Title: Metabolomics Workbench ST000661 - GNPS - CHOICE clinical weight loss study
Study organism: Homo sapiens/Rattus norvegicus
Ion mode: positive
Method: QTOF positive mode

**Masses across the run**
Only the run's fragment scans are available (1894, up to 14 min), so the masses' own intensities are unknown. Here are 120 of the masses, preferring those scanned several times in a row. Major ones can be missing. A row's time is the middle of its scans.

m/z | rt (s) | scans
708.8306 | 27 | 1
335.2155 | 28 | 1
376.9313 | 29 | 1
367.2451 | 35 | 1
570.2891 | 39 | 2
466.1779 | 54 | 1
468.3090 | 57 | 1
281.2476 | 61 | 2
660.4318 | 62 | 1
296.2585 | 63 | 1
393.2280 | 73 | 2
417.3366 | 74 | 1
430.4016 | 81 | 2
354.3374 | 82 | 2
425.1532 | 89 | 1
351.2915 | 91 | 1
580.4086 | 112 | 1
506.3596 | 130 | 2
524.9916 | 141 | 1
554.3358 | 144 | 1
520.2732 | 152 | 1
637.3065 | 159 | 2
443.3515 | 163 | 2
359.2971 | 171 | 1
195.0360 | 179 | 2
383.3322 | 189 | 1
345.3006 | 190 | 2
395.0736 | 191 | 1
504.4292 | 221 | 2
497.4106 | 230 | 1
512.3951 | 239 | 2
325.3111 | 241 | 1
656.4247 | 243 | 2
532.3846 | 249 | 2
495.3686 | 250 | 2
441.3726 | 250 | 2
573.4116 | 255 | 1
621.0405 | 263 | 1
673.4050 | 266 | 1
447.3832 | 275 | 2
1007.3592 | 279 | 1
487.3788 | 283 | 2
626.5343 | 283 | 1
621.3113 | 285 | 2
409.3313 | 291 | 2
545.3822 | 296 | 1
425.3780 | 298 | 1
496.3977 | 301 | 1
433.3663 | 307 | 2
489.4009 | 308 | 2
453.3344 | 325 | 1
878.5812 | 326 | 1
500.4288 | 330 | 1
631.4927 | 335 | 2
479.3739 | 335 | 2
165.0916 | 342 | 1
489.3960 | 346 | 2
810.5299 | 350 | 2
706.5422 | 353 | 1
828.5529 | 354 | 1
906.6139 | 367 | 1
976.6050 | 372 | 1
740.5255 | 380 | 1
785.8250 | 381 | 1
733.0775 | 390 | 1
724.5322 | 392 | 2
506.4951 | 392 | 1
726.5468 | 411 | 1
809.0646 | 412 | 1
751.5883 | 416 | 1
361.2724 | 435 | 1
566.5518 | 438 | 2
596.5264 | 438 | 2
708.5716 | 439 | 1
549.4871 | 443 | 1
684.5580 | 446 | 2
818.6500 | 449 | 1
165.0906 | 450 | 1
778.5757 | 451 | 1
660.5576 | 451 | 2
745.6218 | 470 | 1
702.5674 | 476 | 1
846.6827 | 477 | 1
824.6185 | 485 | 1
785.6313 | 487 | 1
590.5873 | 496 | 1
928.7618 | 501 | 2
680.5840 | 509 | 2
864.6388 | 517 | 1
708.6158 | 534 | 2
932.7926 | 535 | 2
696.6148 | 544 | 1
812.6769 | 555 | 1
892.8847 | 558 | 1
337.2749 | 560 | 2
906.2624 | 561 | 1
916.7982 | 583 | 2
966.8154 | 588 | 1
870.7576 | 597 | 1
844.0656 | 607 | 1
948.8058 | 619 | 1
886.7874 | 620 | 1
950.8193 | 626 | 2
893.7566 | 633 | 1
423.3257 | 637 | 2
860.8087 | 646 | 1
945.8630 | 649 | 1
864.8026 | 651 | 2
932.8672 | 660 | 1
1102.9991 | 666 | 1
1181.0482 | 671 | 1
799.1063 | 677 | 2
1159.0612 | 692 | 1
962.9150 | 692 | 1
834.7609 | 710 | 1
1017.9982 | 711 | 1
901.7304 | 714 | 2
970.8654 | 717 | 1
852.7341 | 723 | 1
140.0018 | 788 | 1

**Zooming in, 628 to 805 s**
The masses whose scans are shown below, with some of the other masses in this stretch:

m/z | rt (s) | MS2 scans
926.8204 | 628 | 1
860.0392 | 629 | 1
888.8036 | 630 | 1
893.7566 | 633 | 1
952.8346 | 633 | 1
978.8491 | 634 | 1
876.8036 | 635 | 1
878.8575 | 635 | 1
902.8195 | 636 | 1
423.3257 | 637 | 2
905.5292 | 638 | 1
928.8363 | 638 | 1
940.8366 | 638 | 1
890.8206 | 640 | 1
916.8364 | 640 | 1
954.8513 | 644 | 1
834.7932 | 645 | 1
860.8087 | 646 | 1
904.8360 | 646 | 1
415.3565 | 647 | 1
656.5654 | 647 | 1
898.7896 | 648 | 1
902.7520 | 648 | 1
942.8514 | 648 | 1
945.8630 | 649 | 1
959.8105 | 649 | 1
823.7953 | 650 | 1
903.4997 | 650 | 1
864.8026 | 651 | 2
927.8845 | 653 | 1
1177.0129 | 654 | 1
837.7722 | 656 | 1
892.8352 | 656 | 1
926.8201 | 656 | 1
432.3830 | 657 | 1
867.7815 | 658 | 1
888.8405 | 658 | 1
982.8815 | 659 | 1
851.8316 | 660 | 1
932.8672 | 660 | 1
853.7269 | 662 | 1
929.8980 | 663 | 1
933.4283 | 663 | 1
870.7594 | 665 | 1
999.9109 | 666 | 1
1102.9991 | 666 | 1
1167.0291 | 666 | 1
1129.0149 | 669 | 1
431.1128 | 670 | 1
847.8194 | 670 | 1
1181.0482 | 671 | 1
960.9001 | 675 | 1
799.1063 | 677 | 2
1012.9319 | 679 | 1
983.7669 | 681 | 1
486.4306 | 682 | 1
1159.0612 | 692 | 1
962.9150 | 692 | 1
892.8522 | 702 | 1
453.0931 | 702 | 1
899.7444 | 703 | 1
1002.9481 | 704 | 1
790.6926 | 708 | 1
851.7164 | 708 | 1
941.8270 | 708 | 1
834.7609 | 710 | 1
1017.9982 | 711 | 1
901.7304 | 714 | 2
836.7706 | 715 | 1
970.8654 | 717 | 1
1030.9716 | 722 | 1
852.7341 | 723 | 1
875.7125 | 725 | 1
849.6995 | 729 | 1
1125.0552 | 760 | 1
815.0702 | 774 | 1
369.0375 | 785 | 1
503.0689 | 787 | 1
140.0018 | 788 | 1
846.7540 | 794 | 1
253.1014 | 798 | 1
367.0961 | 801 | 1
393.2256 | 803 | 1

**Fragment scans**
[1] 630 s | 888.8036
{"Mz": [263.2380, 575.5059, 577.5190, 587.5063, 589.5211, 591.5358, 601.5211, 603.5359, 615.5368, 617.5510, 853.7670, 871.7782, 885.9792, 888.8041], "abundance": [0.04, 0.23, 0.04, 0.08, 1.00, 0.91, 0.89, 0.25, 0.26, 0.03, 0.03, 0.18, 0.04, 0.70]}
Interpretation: Lipid: TG 53:3 (C56H102O6, [M+NH4]+). Only the total of carbons and double bonds is known.
Peak assignments:
- 263.2380 C18H31O+
- 575.5059 C37H67O4+
- 577.5190 C37H69O4+
- 587.5063 C38H67O4+
- 589.5211 C38H69O4+
- 591.5358 C38H71O4+
- 601.5211 C39H69O4+
- 603.5359 C39H71O4+
- 615.5368 C40H71O4+
- 871.7782 C56H103O6+ loss of NH3
- 888.8041 C56H106NO6+ (precursor)

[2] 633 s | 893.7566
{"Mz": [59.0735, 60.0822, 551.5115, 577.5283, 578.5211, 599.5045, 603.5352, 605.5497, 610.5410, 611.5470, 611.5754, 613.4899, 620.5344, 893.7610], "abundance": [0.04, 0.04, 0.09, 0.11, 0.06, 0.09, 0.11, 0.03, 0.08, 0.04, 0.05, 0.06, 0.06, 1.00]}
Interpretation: Elutes with scan 1, and the two masses fit one molecule, C56H102O6, as [M+NH4]+ there and [M+Na]+ here. That would make the ion C56H102NaO6+.

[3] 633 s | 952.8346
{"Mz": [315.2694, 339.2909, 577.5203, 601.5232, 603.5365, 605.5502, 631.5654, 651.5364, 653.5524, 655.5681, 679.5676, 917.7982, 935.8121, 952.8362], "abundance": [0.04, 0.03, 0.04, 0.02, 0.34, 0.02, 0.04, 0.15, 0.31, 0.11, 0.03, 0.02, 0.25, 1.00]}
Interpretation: triacylglycerol; TG 58:6; C61H106O6; [M+NH4]+. Sum composition; the individual chains are not resolved.
Peak assignments:
- 315.2694 C22H35O+
- 339.2909 C21H39O3+
- 577.5203 C37H69O4+
- 601.5232 C39H69O4+
- 603.5365 C39H71O4+
- 605.5502 C39H73O4+
- 631.5654 C41H75O4+
- 651.5364 C43H71O4+
- 653.5524 C43H73O4+
- 655.5681 C43H75O4+
- 679.5676 C45H75O4+
- 917.7982 C61H105O5+ loss of H2O + NH3
- 935.8121 C61H107O6+ loss of NH3
- 952.8362 C61H110NO6+ (precursor)

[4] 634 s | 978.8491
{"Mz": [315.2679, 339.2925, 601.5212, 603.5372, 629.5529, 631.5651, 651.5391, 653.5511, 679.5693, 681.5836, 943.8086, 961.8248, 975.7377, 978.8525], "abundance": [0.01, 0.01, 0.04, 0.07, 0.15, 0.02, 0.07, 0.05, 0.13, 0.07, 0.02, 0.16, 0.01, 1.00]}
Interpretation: [M+NH4]+ of TG 60:7, C63H108O6 (rule-based lipid annotation).
Peak assignments:
- 315.2679 C22H35O+
- 601.5212 C39H69O4+
- 603.5372 C39H71O4+
- 629.5529 C41H73O4+
- 631.5651 C41H75O4+
- 651.5391 C43H71O4+
- 653.5511 C43H73O4+
- 679.5693 C45H75O4+
- 681.5836 C45H77O4+
- 943.8086 C63H107O5+ loss of H2O + NH3
- 961.8248 C63H109O6+ loss of NH3
- 978.8525 C63H112NO6+ (precursor)

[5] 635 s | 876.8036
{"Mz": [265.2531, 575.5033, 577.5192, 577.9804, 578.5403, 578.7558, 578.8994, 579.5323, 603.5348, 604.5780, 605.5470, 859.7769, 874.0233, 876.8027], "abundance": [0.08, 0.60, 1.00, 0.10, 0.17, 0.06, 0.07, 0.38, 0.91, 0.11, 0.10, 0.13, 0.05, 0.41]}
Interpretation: Lipid: TG 52:2 (C55H102O6, [M+NH4]+).
Peak assignments:
- 265.2531 C18H33O+
- 575.5033 C37H67O4+
- 577.5192 C37H69O4+
- 579.5323 C37H71O4+
- 603.5348 C39H71O4+
- 859.7769 C55H103O6+ loss of NH3
- 876.8027 C55H106NO6+ (precursor)

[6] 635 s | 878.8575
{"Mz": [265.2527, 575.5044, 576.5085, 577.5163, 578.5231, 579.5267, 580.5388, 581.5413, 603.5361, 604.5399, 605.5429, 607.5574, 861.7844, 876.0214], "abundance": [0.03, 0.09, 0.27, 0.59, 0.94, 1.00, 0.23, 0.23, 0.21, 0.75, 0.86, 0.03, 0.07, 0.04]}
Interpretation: Best ion formula, uncertain: C56H112NO5+.

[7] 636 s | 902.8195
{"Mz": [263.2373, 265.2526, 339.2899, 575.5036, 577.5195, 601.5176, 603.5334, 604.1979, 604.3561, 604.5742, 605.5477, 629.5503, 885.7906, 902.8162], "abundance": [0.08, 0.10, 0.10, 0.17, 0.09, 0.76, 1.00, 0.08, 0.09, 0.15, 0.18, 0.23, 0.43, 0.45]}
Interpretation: triacylglycerol; TG 54:3; C57H104O6; [M+NH4]+.
Peak assignments:
- 263.2373 C18H31O+
- 265.2526 C18H33O+
- 339.2899 C21H39O3+
- 575.5036 C37H67O4+
- 577.5195 C37H69O4+
- 601.5176 C39H69O4+
- 603.5334 C39H71O4+
- 605.5477 C39H73O4+
- 629.5503 C41H73O4+
- 885.7906 C57H105O6+ loss of NH3
- 902.8162 C57H108NO6+ (precursor)

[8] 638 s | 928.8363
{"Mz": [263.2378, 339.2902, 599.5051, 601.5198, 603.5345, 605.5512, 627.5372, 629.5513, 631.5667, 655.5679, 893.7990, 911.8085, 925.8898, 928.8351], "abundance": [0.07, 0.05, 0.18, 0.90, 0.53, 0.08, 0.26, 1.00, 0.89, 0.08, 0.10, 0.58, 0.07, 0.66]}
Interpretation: [M+NH4]+ of TG 56:4, C59H106O6 (rule-based lipid annotation).
Peak assignments:
- 263.2378 C18H31O+
- 339.2902 C21H39O3+
- 599.5051 C39H67O4+
- 601.5198 C39H69O4+
- 603.5345 C39H71O4+
- 605.5512 C39H73O4+
- 627.5372 C41H71O4+
- 629.5513 C41H73O4+
- 631.5667 C41H75O4+
- 655.5679 C43H75O4+
- 893.7990 C59H105O5+ loss of H2O + NH3
- 911.8085 C59H107O6+ loss of NH3
- 928.8351 C59H110NO6+ (precursor)

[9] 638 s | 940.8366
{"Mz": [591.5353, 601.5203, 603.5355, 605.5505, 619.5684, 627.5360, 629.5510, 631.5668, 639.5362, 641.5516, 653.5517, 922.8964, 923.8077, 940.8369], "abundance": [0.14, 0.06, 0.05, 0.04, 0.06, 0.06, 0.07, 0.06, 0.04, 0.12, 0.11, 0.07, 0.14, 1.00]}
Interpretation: Level 3: TG 57:5 | C60H106O6 | [M+NH4]+.
Peak assignments:
- 591.5353 C38H71O4+
- 601.5203 C39H69O4+
- 603.5355 C39H71O4+
- 605.5505 C39H73O4+
- 619.5684 C40H75O4+
- 627.5360 C41H71O4+
- 629.5510 C41H73O4+
- 631.5668 C41H75O4+
- 639.5362 C42H71O4+
- 641.5516 C42H73O4+
- 653.5517 C43H73O4+
- 923.8077 C60H107O6+ loss of NH3
- 940.8369 C60H110NO6+ (precursor)

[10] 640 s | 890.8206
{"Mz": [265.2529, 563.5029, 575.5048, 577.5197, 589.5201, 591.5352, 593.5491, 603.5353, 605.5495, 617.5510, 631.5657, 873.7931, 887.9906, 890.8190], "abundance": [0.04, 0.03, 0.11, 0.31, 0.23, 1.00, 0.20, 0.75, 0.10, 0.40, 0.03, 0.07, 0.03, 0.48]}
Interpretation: triacylglycerol; TG 53:2; C56H104O6; [M+NH4]+.
Peak assignments:
- 265.2529 C18H33O+
- 575.5048 C37H67O4+
- 577.5197 C37H69O4+
- 589.5201 C38H69O4+
- 591.5352 C38H71O4+
- 593.5491 C38H73O4+
- 603.5353 C39H71O4+
- 605.5495 C39H73O4+
- 617.5510 C40H73O4+
- 873.7931 C56H105O6+ loss of NH3
- 890.8190 C56H108NO6+ (precursor)

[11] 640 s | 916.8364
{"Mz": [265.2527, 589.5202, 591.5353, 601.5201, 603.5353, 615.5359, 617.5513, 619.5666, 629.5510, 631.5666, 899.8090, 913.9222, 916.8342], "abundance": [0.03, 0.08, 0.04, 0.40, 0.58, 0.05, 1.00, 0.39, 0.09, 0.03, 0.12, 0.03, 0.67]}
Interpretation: [M+NH4]+ of TG 55:3, C58H106O6 (rule-based lipid annotation).
Peak assignments:
- 589.5202 C38H69O4+
- 601.5201 C39H69O4+
- 603.5353 C39H71O4+
- 615.5359 C40H71O4+
- 617.5513 C40H73O4+
- 619.5666 C40H75O4+
- 629.5510 C41H73O4+
- 899.8090 C58H107O6+ loss of NH3
- 916.8342 C58H110NO6+ (precursor)

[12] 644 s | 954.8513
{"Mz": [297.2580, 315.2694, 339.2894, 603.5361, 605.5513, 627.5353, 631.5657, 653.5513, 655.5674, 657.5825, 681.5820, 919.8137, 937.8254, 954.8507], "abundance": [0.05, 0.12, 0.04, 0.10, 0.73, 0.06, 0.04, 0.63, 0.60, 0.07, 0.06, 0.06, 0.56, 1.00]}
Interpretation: Level 3: TG 58:5 | C61H108O6 | [M+NH4]+.
Peak assignments:
- 297.2580 C22H33+
- 315.2694 C22H35O+
- 339.2894 C21H39O3+
- 603.5361 C39H71O4+
- 605.5513 C39H73O4+
- 627.5353 C41H71O4+
- 631.5657 C41H75O4+
- 653.5513 C43H73O4+
- 655.5674 C43H75O4+
- 657.5825 C43H77O4+
- 681.5820 C45H77O4+
- 919.8137 C61H107O5+ loss of H2O + NH3
- 937.8254 C61H109O6+ loss of NH3
- 954.8507 C61H112NO6+ (precursor)

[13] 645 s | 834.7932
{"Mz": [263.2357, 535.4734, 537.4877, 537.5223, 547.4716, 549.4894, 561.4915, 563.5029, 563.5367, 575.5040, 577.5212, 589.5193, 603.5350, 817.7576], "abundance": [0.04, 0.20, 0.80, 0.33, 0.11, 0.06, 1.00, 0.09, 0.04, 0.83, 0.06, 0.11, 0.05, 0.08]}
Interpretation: Best ion formula, uncertain: C53H104NO5+. A better scan would help confirm this.

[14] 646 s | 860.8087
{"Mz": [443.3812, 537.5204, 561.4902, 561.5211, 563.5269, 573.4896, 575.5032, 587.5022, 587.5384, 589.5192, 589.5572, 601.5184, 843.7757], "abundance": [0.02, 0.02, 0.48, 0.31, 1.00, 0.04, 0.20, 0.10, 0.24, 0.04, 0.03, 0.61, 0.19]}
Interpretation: Ion formula C55H106NO5+; adduct and structure open. A better scan would help confirm this. (p = 0.97).
Peak assignments:
- 561.4902 C36H65O4+
- 575.5032 C37H67O4+
- 587.5384 C39H71O3+

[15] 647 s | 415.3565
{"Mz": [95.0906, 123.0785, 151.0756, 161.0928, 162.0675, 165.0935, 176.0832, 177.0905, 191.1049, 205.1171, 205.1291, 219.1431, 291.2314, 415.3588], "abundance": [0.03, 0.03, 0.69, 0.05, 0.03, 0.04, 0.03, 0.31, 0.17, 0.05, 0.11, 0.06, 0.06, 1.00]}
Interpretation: Best ion formula, uncertain: C28H47O2+. A better scan would help confirm this. (p = 0.82).
Candidates for C28H46O2 [M+H]+, with the chance of each:
- CC(C)=CCCC(C)CCCC(C)CCCC1(C)CCc2cc(O)c(C)c(C)c2O1 (0.11)
- CC(C)=CCCC(C)CCCC(C)CCCC1(C)CCc2c(C)c(O)cc(C)c2O1 (0.05)
- something else (0.84)
Peak assignments:
- 151.0756 C9H11O2+
- 177.0905 C11H13O2+
- 291.2314 C19H31O2+
- 415.3588 C28H47O2+ (precursor)

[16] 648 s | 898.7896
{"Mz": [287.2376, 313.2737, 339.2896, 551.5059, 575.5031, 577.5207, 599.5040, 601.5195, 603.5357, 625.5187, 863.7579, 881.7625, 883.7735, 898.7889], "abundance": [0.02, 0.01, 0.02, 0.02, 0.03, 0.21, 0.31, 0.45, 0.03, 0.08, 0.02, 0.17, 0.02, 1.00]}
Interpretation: Lipid: TG 54:5 (C57H100O6, [M+NH4]+).
Peak assignments:
- 287.2376 C20H31O+
- 339.2896 C21H39O3+
- 575.5031 C37H67O4+
- 577.5207 C37H69O4+
- 599.5040 C39H67O4+
- 601.5195 C39H69O4+
- 603.5357 C39H71O4+
- 625.5187 C41H69O4+
- 881.7625 C57H101O6+ loss of NH3
- 898.7889 C57H104NO6+ (precursor)

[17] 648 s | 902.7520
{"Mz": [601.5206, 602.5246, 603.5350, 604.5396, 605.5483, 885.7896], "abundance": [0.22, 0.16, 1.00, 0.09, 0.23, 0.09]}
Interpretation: Likely formula C55H96O8 ([M+NH4]+, ion C55H100NO8+). (p = 0.88).
Peak assignments:
- 601.5206 C39H69O4+
- 602.5246 C39H70O4+•
- 603.5350 C39H71O4+
- 605.5483 C39H73O4+

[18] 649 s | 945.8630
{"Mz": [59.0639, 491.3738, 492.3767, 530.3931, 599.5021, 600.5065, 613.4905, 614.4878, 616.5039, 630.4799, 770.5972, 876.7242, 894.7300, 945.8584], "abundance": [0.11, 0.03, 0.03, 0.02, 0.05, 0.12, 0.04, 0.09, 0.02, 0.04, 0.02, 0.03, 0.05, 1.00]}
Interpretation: Best ion formula, uncertain: C60H114NO6+. The selected precursor is its M+1 isotope peak.

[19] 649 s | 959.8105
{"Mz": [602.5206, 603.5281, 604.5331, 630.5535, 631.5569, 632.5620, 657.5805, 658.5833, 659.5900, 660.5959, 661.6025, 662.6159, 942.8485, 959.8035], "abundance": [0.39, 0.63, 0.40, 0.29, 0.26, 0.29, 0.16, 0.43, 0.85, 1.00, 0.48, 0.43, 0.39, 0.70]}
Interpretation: Appears at about the same time as scan 12, and the two masses fit one molecule, C61H108O6, as [M+NH4]+ there and [M+Na]+ here. The ion is then C61H108NaO6+.

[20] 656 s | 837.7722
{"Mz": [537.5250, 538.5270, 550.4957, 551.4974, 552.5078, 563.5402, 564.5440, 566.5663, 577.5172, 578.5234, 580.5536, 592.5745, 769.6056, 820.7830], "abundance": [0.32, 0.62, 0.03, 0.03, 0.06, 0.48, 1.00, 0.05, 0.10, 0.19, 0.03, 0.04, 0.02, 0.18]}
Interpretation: Best ion formula, uncertain: C51H101N2O6+. This ion alone may not settle the call.

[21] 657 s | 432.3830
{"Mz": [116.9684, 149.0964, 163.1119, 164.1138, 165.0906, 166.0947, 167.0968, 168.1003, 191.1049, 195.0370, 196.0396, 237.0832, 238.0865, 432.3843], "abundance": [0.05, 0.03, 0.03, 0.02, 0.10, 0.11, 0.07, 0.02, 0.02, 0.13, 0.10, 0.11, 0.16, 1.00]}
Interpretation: No annotation.

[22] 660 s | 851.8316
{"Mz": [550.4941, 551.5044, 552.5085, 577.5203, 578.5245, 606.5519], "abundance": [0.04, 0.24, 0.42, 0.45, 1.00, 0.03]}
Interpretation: Best ion formula, uncertain: C54H108NO5+.

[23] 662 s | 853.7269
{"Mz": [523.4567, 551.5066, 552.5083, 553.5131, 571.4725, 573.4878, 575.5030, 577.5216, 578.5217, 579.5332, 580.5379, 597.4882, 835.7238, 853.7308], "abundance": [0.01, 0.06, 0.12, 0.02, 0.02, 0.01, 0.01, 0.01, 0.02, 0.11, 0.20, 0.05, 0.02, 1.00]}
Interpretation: Best ion formula, uncertain: C53H98NaO6+. The call may need more than this one scan.

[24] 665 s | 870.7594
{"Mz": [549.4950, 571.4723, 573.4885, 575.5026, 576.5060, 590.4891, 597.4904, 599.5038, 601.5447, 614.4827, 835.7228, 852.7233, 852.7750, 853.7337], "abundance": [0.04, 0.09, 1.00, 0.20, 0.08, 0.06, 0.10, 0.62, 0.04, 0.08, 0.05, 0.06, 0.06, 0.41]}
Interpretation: triacylglycerol; TG 52:5; C55H96O6; [M+NH4]+.
Peak assignments:
- 571.4723 C37H63O4+
- 573.4885 C37H65O4+
- 575.5026 C37H67O4+
- 597.4904 C39H65O4+
- 599.5038 C39H67O4+
- 614.4827 C38H64NO5+
- 835.7228 C55H95O5+ loss of H2O + NH3
- 853.7337 C55H97O6+ loss of NH3

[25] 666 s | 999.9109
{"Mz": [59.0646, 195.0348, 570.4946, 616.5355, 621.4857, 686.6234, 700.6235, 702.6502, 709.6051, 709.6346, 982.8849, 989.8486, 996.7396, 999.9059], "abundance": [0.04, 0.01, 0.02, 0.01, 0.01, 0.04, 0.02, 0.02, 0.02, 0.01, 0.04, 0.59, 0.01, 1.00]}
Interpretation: Best ion formula, uncertain: C63H119N2O6+. This ion alone may not settle the call.

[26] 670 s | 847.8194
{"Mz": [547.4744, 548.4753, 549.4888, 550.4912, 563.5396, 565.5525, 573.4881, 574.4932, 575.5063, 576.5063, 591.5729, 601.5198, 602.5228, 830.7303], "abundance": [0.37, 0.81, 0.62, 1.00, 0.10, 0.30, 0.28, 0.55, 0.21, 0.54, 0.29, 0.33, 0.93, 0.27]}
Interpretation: Best ion formula, uncertain: C55H107O5+. This ion alone may not settle the call.

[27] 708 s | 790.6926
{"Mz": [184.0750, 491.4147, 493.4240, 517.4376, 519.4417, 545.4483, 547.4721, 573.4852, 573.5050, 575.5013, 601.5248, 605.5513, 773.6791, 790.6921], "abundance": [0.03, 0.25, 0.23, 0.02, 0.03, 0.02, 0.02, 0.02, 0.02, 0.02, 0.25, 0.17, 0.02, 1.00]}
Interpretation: Ion formula C49H92NO6+; adduct and structure open. (p = 0.97). Likely class: Glycerolipids.
Peak assignments:
- 184.0750 C12H10NO+
- 493.4240 C31H57O4+
- 519.4417 C33H59O4+
- 547.4721 C35H63O4+
- 573.4852 C37H65O4+
- 575.5013 C37H67O4+
- 605.5513 C39H73O4+
- 790.6921 C49H92NO6+ (precursor)

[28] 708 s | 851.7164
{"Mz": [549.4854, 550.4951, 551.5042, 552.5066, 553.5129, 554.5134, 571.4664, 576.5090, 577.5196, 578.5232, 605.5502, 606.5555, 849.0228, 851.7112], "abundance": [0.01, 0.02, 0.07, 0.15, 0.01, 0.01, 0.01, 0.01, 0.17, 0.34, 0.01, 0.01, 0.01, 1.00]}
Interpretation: Best ion formula, uncertain: C53H96NaO6+.

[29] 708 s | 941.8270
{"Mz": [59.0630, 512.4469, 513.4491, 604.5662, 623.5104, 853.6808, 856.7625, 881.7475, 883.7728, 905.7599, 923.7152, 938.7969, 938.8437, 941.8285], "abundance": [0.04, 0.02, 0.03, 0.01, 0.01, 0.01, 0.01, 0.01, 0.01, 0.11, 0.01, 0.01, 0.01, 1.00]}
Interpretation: Best ion formula, uncertain: C59H109N2O6+. This ion alone may not settle the call.

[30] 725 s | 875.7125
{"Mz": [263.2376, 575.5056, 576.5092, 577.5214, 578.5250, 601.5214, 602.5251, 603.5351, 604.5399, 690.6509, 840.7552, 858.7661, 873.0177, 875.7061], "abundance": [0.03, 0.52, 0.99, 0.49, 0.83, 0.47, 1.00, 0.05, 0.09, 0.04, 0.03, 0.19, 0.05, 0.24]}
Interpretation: Best ion formula, uncertain: C55H96NaO6+.

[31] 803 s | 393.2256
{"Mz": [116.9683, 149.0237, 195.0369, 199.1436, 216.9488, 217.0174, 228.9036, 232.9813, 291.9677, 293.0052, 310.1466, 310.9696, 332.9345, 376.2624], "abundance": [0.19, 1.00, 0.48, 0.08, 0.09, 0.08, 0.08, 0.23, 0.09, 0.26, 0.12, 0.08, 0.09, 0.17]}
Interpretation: Unknown.

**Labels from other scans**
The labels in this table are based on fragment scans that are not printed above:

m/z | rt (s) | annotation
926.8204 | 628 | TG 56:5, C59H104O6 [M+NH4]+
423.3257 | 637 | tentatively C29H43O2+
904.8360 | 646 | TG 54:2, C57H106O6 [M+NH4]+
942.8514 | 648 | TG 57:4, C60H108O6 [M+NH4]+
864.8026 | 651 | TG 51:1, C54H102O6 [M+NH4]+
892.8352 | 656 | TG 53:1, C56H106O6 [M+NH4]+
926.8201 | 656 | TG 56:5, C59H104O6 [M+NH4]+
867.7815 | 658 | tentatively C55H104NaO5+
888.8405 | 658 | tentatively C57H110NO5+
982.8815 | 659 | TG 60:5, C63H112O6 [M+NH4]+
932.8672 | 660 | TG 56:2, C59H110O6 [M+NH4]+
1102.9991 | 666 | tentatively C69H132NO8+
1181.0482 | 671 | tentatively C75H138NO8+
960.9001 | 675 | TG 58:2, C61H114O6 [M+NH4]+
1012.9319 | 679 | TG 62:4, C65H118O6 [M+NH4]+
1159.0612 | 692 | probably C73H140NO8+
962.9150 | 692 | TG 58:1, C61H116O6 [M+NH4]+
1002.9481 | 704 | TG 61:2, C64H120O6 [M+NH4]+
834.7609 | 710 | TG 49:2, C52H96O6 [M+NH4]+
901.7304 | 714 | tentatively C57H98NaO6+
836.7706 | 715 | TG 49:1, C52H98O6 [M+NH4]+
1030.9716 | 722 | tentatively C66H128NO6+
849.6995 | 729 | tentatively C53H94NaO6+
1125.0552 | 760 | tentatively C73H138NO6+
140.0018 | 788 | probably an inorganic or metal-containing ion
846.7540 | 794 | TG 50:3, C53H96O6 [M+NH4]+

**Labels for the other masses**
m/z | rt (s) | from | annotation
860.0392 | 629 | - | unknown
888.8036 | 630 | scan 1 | TG 53:3, C56H102O6 [M+NH4]+
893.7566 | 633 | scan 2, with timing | probably [M+Na]+ of the molecule that gives 888.8036 (TG 53:3)
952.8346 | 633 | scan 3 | TG 58:6, C61H106O6 [M+NH4]+
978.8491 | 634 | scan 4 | TG 60:7, C63H108O6 [M+NH4]+
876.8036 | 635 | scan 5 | TG 52:2, C55H102O6 [M+NH4]+
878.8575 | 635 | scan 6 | tentatively C56H112NO5+
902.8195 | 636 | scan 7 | TG 54:3, C57H104O6 [M+NH4]+
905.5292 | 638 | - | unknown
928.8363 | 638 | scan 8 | TG 56:4, C59H106O6 [M+NH4]+
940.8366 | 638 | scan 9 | TG 57:5, C60H106O6 [M+NH4]+
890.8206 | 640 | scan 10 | TG 53:2, C56H104O6 [M+NH4]+
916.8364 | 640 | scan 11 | TG 55:3, C58H106O6 [M+NH4]+
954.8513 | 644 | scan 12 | TG 58:5, C61H108O6 [M+NH4]+
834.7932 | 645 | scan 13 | tentatively C53H104NO5+
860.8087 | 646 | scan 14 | probably C55H106NO5+
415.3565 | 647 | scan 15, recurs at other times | tentatively C28H47O2+ (perhaps background, or a peak's tail)
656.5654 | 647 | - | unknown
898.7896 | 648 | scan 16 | TG 54:5, C57H100O6 [M+NH4]+
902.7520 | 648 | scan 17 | probably C55H96O8 [M+NH4]+
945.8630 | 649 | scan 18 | perhaps an isotope peak of C60H114NO6+
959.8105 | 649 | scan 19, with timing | probably [M+Na]+ of the molecule that gives 954.8513 (TG 58:5)
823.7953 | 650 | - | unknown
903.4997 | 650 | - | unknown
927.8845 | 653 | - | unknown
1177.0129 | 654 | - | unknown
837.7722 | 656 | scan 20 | tentatively C51H101N2O6+
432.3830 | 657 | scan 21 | unknown
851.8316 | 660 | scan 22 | perhaps an isotope peak of C54H108NO5+
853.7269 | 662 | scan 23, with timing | tentatively C53H98NaO6+, though it may just be [M+H]+ of the molecule that gives 870.7594 (TG 52:5)
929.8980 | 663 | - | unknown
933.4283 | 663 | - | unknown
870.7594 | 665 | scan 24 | TG 52:5, C55H96O6 [M+NH4]+
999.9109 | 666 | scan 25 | tentatively C63H119N2O6+
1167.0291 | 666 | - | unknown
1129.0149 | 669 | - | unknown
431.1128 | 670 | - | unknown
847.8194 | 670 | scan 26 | tentatively C55H107O5+
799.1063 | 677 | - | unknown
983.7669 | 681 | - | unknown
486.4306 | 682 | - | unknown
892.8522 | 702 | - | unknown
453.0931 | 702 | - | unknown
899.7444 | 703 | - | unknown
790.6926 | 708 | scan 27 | C49H92NO6+
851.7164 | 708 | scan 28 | tentatively C53H96NaO6+
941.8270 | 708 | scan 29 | tentatively C59H109N2O6+
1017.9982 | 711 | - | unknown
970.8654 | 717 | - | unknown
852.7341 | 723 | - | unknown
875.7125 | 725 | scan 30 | tentatively C55H96NaO6+
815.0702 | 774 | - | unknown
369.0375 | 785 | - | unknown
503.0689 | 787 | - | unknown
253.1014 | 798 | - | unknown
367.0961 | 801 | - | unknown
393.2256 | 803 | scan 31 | unknown

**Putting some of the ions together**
- At 630 s, 2 masses probably come from one molecule, TG 53:3 (C56H102O6): 888.8036 [M+NH4]+ and 893.7566 [M+Na]+.
- At 644 s, 2 masses probably come from one molecule, TG 58:5 (C61H108O6): 954.8513 [M+NH4]+ and 959.8105 [M+Na]+.